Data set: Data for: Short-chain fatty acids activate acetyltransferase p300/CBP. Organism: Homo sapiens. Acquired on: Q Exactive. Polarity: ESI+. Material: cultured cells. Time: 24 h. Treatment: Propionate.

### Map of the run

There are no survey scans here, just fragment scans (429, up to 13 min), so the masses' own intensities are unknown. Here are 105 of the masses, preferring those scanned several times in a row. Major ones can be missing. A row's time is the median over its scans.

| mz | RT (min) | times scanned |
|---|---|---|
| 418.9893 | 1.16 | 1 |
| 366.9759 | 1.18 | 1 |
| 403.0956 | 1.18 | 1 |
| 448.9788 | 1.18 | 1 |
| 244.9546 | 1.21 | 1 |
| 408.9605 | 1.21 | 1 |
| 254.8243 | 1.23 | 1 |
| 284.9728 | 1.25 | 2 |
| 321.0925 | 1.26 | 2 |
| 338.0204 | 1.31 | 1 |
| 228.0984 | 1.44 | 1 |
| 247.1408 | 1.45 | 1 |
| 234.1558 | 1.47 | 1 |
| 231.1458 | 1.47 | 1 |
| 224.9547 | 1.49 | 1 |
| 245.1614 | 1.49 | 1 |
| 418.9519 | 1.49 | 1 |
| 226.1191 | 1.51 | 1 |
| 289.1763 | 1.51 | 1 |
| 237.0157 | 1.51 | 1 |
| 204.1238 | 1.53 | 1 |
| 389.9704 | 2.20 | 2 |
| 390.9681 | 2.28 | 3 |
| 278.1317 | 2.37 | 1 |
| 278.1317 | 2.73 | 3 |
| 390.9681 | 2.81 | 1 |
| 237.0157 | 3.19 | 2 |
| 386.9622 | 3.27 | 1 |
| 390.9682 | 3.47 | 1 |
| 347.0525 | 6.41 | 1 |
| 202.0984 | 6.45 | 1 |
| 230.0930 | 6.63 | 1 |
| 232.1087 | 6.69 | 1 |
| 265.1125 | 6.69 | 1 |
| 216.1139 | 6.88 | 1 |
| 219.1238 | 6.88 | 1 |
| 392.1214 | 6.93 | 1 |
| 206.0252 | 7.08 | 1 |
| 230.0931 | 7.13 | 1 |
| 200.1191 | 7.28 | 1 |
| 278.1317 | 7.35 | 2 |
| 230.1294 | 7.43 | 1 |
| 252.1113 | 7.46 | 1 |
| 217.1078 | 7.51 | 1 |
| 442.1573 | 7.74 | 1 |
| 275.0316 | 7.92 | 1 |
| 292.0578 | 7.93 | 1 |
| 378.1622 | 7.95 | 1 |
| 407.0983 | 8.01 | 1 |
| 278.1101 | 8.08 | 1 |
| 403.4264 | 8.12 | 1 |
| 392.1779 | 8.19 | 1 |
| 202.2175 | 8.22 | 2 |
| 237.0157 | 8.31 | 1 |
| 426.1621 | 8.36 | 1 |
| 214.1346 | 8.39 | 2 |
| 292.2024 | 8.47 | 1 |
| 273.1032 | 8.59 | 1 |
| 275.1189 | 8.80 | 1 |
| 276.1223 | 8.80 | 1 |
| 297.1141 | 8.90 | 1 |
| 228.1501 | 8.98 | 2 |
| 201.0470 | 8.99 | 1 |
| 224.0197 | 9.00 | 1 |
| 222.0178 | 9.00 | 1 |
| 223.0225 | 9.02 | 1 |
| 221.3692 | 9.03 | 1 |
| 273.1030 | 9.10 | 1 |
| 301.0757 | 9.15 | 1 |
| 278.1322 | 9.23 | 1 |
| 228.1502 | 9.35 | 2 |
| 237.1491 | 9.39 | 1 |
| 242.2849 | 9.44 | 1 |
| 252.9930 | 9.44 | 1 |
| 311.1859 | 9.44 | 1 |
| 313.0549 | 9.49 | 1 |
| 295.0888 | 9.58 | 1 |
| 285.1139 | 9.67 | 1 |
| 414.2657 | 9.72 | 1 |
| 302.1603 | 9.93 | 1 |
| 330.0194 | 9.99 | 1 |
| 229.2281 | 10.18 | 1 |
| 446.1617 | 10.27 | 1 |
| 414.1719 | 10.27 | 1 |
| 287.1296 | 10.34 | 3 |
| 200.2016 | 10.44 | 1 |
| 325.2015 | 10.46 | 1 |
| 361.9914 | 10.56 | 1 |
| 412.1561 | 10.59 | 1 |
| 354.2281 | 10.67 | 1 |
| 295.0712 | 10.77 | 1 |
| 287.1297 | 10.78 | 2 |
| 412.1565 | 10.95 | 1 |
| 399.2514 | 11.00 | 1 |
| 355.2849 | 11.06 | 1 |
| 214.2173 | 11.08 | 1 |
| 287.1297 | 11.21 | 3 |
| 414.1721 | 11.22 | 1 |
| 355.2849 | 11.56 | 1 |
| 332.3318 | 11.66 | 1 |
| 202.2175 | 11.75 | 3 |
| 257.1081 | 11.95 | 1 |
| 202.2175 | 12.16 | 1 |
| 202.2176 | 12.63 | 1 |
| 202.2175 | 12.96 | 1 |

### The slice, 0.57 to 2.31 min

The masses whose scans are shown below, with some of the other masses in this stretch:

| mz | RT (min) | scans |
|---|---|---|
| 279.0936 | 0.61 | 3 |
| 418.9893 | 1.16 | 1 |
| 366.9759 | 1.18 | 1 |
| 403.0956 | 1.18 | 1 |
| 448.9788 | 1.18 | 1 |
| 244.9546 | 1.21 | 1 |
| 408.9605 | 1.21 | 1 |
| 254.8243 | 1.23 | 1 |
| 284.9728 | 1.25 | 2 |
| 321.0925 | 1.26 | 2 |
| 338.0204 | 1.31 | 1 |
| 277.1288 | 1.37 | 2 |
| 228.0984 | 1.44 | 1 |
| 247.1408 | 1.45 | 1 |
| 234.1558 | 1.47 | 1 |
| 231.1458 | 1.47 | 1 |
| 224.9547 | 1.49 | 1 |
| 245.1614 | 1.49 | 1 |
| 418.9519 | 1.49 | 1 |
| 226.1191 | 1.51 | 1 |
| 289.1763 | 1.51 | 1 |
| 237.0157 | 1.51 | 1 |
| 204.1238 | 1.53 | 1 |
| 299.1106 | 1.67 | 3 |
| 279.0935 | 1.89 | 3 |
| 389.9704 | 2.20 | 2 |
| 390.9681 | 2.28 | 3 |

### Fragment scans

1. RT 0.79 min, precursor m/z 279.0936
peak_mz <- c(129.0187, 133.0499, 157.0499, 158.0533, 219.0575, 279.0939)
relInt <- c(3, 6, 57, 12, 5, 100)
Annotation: Ion formula probably C18H16OP+.

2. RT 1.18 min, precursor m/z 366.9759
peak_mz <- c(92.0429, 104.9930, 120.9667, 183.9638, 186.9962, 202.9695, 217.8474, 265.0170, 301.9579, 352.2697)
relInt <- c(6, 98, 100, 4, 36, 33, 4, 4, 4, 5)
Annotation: Likely salt cluster ion: C6H12O10PNa4+. Confidence 0.93.

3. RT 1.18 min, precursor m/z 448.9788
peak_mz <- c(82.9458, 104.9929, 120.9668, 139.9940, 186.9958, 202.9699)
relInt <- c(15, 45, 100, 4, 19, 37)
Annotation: Likely inorganic or metal-containing ion. Confidence 0.80.

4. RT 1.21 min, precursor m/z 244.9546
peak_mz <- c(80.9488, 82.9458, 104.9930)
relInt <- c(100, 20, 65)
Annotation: Likely inorganic or metal-containing ion. Confidence 0.80.

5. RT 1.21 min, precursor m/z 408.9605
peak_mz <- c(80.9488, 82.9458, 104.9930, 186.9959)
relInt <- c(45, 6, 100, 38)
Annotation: Likely salt cluster ion: C8H12O8ClNa6+. Confidence 0.95.

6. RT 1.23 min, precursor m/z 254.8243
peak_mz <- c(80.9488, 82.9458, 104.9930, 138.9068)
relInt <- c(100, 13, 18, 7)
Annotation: Likely inorganic or metal-containing ion. Confidence 0.80.

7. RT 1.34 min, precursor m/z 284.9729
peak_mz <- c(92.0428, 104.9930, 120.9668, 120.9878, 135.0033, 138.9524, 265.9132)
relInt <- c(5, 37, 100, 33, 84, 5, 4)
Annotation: Likely salt cluster ion: C4H9O8PNa3+. Confidence 0.93.

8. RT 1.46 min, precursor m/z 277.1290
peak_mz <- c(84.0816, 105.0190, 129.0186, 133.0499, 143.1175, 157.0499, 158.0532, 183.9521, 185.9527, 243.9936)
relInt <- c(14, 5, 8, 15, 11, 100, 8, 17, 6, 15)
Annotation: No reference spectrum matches. No confident formula. Fragments with one fitting formula: 105.0190 C3H5O4+.

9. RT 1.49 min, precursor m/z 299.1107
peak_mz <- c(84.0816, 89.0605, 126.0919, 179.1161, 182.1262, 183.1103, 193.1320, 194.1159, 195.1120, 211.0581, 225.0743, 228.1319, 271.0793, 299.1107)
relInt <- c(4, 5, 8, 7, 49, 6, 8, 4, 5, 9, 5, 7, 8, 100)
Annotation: Ion formula probably C12H20NaO7+. A better scan would help confirm this.

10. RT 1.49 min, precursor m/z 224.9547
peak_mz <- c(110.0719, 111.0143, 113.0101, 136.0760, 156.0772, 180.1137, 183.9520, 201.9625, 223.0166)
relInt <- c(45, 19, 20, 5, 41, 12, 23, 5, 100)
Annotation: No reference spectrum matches. No confident formula.

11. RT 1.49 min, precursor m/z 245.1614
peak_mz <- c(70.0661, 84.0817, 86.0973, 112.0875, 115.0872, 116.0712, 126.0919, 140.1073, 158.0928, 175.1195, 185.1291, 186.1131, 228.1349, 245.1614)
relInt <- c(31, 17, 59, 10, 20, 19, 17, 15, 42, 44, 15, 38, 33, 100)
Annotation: Tentatively C4:0 N-Acyl Arginine, CCCC(=O)NC(CCCNC(=N)N)C(=O)O or a related isomer (C10H20N4O3, [M+H]+). This structure is predicted, not taken from a compound database. Confidence 0.56. Likely class: Carboxylic acids and derivatives.

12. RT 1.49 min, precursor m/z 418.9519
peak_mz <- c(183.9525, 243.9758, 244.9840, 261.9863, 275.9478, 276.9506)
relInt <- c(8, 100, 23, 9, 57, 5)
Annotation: Likely inorganic or metal-containing ion. Confidence 0.80.

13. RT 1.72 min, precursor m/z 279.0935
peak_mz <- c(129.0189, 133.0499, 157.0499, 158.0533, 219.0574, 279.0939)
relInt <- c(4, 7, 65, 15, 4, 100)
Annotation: Ion formula probably C18H16OP+.

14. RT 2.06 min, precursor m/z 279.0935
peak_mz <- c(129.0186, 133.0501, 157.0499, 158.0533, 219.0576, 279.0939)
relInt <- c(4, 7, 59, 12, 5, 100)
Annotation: Ion formula probably C18H16OP+.

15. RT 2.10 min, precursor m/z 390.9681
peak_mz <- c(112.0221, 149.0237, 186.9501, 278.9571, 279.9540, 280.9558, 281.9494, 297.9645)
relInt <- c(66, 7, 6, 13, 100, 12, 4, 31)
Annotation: Likely inorganic or metal-containing ion. Confidence 0.80.

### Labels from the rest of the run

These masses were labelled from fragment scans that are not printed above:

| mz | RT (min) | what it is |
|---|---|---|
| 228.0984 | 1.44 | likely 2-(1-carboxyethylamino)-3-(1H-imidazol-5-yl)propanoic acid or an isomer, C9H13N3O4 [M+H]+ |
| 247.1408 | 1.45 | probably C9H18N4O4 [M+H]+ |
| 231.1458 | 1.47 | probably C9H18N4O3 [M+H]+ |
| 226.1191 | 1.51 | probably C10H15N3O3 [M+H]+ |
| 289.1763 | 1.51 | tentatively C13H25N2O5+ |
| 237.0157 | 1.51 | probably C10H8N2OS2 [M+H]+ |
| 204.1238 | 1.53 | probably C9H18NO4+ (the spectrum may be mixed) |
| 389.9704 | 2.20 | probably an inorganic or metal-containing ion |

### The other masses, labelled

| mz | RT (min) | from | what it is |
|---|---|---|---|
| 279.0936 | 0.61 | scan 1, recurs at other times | tentatively C18H16OP+ (perhaps background, or a peak's tail) |
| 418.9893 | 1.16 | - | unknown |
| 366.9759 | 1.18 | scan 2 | probably a salt cluster ion |
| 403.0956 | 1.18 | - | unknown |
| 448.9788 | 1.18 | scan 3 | probably an inorganic or metal-containing ion |
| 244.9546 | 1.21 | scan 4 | probably an inorganic or metal-containing ion |
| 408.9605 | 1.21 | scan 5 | probably a salt cluster ion |
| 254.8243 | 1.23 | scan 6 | probably an inorganic or metal-containing ion |
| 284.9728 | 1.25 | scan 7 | probably a salt cluster ion |
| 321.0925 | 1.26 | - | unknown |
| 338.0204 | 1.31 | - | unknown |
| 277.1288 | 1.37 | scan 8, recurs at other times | unknown (perhaps background, or a peak's tail) |
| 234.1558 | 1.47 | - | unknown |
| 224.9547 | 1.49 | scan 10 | unknown |
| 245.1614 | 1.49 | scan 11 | tentatively C4:0 N-Acyl Arginine or an isomer, C10H20N4O3 [M+H]+ |
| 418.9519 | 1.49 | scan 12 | probably an inorganic or metal-containing ion |
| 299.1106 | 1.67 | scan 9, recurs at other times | tentatively C12H20NaO7+ (perhaps background, or a peak's tail) |
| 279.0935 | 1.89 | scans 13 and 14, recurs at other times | tentatively C18H16OP+ (perhaps background, or a peak's tail) |
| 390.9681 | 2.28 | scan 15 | probably an inorganic or metal-containing ion |